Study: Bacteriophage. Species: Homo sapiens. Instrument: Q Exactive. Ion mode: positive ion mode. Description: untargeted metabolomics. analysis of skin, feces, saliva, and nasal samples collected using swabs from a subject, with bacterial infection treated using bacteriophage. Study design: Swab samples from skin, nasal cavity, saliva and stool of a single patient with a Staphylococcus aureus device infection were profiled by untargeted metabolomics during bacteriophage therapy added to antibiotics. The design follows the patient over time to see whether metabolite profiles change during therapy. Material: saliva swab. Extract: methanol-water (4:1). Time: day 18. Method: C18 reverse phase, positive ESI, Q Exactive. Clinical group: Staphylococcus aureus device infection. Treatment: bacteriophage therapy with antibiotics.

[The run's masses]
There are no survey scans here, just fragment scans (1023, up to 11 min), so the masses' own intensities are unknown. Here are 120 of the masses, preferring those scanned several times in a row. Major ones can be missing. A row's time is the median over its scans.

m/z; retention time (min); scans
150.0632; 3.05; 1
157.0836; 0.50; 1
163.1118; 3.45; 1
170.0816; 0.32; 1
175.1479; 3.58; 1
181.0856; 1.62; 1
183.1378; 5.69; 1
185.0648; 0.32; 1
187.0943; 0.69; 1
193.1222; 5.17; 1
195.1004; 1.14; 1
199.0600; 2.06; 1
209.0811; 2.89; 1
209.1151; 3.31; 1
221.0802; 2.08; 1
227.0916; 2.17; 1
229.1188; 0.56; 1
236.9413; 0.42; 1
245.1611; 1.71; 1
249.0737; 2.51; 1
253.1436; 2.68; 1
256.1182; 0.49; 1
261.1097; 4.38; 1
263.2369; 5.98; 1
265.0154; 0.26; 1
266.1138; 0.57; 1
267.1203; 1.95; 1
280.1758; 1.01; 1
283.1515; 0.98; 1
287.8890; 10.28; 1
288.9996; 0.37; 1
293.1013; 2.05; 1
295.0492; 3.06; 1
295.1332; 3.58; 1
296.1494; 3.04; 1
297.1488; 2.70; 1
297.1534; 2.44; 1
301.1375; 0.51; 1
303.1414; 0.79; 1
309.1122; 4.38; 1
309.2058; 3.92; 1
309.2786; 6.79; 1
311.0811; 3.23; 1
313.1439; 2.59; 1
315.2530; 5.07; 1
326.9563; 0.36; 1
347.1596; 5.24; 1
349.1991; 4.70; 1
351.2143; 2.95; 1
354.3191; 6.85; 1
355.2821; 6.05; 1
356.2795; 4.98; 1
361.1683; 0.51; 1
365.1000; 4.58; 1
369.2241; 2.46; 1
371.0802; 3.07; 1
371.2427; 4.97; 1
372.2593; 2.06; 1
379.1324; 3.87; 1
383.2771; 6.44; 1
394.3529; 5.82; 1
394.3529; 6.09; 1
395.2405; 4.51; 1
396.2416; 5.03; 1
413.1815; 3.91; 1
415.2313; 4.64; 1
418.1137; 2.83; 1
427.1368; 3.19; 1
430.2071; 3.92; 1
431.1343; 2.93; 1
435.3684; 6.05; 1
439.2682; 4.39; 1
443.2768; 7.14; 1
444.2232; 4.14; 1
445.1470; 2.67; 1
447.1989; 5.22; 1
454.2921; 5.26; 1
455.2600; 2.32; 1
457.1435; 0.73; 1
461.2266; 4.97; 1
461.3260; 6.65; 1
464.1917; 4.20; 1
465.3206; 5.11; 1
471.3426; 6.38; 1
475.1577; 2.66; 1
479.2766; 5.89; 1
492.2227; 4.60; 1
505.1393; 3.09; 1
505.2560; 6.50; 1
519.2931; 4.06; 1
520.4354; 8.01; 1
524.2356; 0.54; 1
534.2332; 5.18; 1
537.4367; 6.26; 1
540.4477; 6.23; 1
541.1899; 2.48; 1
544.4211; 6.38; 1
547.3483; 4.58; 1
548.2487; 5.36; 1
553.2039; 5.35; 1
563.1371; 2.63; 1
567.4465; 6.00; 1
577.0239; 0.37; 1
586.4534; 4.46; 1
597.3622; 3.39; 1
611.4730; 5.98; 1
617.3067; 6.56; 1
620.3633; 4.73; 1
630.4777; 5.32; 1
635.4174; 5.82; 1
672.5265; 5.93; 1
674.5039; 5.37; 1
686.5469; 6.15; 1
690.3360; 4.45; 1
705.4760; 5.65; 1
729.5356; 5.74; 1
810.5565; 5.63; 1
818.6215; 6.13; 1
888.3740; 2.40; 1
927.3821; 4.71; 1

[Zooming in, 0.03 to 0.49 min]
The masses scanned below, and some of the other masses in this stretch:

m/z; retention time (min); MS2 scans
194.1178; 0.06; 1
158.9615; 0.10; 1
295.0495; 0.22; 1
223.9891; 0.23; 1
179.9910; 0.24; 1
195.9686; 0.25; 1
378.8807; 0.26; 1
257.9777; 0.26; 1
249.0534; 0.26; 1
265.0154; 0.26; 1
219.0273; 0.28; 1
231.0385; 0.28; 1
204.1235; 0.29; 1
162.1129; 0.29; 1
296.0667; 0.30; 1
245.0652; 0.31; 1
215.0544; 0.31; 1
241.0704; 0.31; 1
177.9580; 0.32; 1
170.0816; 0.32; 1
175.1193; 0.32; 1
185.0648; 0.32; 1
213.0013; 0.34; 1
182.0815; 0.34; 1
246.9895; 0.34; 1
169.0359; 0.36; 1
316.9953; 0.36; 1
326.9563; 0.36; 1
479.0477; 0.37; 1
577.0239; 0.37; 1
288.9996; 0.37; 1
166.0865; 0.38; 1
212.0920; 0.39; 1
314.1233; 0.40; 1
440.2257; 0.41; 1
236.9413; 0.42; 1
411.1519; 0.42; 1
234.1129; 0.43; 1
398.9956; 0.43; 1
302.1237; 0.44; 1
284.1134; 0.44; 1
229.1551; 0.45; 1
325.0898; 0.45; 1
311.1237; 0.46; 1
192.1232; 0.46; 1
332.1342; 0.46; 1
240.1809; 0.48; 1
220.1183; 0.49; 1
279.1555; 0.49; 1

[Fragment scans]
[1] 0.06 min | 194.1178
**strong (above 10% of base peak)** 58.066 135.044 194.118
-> C11H16NO2+; most likely C11H16NO2 as [M]+. No structure assigned. Confidence 0.88.
Fragment ions: 194.118 C11H16NO2+ precursor; 135.044 C8H7O2+ (loss of C3H9N); 58.066 C3H8N+
Possible structures for C11H16NO2 [M]+ (probability): 0.51 (4-carboxyphenyl)methyl-trimethylazanium, C[N+](C)(C)Cc1ccc(C(=O)O)cc1; 0.06 (3-carboxyphenyl)methyl-trimethylazanium, C[N+](C)(C)Cc1cccc(C(=O)O)c1; 0.43 not listed

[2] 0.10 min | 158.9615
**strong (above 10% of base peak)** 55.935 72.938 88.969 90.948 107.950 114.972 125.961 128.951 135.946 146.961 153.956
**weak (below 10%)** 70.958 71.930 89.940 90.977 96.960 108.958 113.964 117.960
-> Reads as salt cluster ion. Confidence 0.80.

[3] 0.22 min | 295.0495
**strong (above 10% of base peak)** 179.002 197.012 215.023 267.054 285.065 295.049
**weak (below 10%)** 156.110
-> Reads as metal adduct ion. Confidence 0.83.

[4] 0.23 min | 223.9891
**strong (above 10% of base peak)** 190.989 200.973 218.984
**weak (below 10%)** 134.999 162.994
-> Reads as metal adduct ion. Confidence 0.58.

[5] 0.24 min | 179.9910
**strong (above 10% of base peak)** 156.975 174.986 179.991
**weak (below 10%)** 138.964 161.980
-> Reads as inorganic or metal-containing ion. Confidence 0.80.

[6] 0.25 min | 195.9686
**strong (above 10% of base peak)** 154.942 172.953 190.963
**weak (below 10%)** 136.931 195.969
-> Reads as inorganic or metal-containing ion. Confidence 0.80.

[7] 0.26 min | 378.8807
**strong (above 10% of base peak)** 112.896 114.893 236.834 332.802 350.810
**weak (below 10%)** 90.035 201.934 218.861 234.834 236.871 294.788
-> Reads as inorganic or metal-containing ion. Confidence 0.65.

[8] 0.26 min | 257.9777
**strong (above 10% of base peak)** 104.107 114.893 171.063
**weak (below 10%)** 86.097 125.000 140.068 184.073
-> Reads as inorganic or metal-containing ion. This scan alone may not settle the call. Confidence 0.77.

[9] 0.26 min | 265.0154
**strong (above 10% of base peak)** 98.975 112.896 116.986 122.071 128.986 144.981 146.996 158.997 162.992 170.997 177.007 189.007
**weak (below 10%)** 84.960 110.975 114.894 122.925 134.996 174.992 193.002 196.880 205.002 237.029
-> Probably not a sample metabolite as such: calcium adduct ion, CaC12H10O3Na+. This scan alone may not settle the call. Confidence 0.72.

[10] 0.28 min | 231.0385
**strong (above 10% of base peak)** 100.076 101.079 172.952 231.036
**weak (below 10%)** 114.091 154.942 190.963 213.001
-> No confident match or formula.

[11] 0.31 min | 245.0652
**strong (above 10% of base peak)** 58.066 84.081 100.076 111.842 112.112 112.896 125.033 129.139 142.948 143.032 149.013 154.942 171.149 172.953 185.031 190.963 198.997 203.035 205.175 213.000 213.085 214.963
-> Small ions: 58.066 C3H8N+.

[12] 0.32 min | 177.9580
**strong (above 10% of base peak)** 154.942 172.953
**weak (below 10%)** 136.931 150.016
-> Reads as inorganic or metal-containing ion. Confidence 0.80.

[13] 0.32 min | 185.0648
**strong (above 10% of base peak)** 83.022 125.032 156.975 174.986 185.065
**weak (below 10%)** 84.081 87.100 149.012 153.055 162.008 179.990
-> Unknown.

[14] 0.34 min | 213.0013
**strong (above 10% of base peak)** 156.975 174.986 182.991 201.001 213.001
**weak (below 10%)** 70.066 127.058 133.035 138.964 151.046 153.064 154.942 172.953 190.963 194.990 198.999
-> Neutral losses: H2O to 194.990, CH2O to 182.991, HPO3 to 133.035.

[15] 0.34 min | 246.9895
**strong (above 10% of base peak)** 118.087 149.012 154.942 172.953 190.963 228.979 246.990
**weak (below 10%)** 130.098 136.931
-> Tentative composition C6H10NaO5P2+. Confidence 0.88.
Fragment ions: 246.990 C6H10NaO5P2+ precursor; 228.979 C6H8NaO4P2+ (loss of H2O); 190.963 C3H6NaO4P2+ (loss of C3H4O); 172.953 C3H4NaO3P2+ (loss of C3H6O2)

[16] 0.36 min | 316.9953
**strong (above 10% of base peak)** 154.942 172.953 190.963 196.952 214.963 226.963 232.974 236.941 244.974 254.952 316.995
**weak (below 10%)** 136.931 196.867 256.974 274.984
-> Reads as inorganic or metal-containing ion. Confidence 0.80.

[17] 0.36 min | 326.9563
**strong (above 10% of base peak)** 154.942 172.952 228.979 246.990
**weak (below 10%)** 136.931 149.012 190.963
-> Neutral losses: HPO3 to 246.990, H3PO4 to 228.979.

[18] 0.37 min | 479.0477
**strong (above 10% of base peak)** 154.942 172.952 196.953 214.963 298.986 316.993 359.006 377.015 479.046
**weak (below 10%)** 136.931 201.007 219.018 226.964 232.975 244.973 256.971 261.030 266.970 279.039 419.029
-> Reads as inorganic or metal-containing ion. This scan alone may not settle the call. Confidence 0.68.

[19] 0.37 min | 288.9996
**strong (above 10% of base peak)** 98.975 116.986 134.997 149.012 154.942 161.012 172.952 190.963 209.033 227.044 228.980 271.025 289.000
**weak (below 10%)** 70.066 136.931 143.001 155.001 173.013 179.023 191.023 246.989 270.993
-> Neutral losses: C2H2O to 246.989, C2H4O2 to 228.980, HPO3 to 209.033, H3PO4 to 191.023. Small ions: 70.066 C4H8N+.

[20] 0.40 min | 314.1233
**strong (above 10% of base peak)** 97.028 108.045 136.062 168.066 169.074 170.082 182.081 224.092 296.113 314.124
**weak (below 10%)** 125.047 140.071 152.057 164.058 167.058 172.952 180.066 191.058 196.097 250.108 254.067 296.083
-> Tentative composition C14H20NO7+. This ion alone may not settle the call. Confidence 0.63.
Fragment ions: 314.124 C14H20NO7+ precursor; 296.113 C14H18NO6+ (loss of H2O); 250.108 C13H16NO4+ (loss of CH2O2 + H2O); 224.092 C11H14NO4+ (loss of C3H6O3); 196.097 C10H14NO3+; 182.081 C9H12NO3+; 180.066 C9H10NO3+; 170.082 C8H12NO3+; 169.074 C8H11NO3+•; 168.066 C8H10NO3+; 167.058 C8H9NO3+•; 140.071 C7H10NO2+; 125.047 C6H7NO2+•; 108.045 C6H6NO+; 97.028 C5H5O2+

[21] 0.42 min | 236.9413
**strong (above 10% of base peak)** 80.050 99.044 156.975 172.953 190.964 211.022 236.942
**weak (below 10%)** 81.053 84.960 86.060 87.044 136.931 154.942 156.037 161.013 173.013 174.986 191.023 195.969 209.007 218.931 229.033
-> Reads as inorganic or metal-containing ion. This scan alone may not settle the call. Confidence 0.78.

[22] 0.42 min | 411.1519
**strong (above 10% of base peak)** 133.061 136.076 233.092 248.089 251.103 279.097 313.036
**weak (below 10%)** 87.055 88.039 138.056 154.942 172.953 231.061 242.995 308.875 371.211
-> [M+H]+ of C17H22N4O8; a weak lead is Tyr-Asp-Asn, NC(=O)CC(NC(=O)C(CC(=O)O)NC(=O)C(N)Cc1ccc(O)cc1)C(=O)O or something close to it. Confidence 0.61.
Fragment ions: 279.097 C13H15N2O5+; 251.103 C12H15N2O4+; 233.092 C12H13N2O3+; 231.061 C8H11N2O6+; 136.076 C8H10NO+; 133.061 C4H9N2O3+; 88.039 C3H6NO2+; 87.055 C3H7N2O+

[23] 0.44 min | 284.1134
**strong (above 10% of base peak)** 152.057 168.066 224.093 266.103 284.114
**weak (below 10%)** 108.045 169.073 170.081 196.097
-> Tentative composition C13H18NO6+. This scan alone may not settle the call. Some main peaks are unassigned, so the spectrum may be mixed.

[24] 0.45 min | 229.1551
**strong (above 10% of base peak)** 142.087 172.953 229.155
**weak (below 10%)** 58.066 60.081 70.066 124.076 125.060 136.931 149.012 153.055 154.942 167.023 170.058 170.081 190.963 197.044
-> Tentative composition C11H21N2O3+.

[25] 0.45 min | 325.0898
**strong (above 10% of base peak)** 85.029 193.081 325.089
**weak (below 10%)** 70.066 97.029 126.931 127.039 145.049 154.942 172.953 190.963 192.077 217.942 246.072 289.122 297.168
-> Small ions: 127.039 C6H7O3+, 97.029 C5H5O2+, 85.029 C4H5O2+, 70.066 C4H8N+.

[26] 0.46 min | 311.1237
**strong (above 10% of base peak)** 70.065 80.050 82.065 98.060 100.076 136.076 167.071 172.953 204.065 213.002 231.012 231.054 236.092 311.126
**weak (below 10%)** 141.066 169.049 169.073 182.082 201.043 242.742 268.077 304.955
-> Tentative composition C14H19N2O6+. Confidence 0.69.
Fragment ions: 311.126 C14H19N2O6+ precursor; 236.092 C12H14NO4+ (loss of C2H5NO2); 204.065 C11H10NO3+; 182.082 C9H12NO3+; 169.049 C8H9O4+; 167.071 C9H11O3+; 141.066 C6H9N2O2+; 136.076 C8H10NO+; 100.076 C5H10NO+; 98.060 C5H8NO+; 82.065 C5H8N+; 80.050 C5H6N+; 70.065 C4H8N+

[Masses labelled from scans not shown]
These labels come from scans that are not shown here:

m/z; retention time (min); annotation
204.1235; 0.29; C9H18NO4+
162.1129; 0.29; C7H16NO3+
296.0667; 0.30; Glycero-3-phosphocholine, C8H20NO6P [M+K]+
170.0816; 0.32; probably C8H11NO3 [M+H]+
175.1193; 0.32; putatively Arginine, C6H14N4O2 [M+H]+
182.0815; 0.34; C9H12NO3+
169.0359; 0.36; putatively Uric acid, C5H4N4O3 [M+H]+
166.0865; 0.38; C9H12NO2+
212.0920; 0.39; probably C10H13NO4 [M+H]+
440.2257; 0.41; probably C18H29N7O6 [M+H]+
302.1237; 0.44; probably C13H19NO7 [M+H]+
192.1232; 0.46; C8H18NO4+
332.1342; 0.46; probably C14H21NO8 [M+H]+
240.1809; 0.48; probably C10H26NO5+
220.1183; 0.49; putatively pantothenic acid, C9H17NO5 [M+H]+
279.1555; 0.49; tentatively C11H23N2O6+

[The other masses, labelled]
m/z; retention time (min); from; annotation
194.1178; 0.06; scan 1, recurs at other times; probably C11H16NO2 [M]+ (perhaps background, or a peak's tail)
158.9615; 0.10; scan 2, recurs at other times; probably a salt cluster ion (perhaps background, or a peak's tail)
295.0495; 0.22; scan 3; probably a metal adduct ion
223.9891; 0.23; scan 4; probably a metal adduct ion
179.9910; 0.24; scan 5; probably an inorganic or metal-containing ion
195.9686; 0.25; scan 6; probably an inorganic or metal-containing ion
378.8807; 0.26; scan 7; probably an inorganic or metal-containing ion
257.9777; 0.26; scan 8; probably an inorganic or metal-containing ion
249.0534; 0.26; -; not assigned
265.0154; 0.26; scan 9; probably a calcium adduct ion
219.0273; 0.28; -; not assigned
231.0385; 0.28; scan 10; not assigned
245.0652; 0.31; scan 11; not assigned
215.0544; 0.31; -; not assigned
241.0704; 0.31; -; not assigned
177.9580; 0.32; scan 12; probably an inorganic or metal-containing ion
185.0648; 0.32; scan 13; not assigned
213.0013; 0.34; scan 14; not assigned
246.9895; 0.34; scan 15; tentatively C6H10NaO5P2+
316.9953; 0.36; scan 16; probably an inorganic or metal-containing ion
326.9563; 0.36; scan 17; not assigned
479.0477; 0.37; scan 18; probably an inorganic or metal-containing ion
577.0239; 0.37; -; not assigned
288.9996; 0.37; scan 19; not assigned
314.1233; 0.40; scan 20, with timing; probably [M+H-H2O]+ of the molecule that gives 332.1342 (C14H21NO8)
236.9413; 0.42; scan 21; probably an inorganic or metal-containing ion
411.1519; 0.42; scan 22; tentatively Tyr-Asp-Asn or an isomer, C17H22N4O8 [M+H]+
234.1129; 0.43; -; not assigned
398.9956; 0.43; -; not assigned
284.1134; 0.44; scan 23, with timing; probably [M+H-H2O]+ of the molecule that gives 302.1237 (C13H19NO7)
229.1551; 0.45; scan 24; tentatively C11H21N2O3+
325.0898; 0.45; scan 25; not assigned
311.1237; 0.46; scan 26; tentatively C14H19N2O6+

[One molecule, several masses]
- At 0.44 min, 2 masses probably come from one molecule, C13H19NO7: 302.1237 [M+H]+ and 284.1134 [M+H-H2O]+.
- At 0.46 min, 2 masses probably come from one molecule, C14H21NO8: 332.1342 [M+H]+ and 314.1233 [M+H-H2O]+.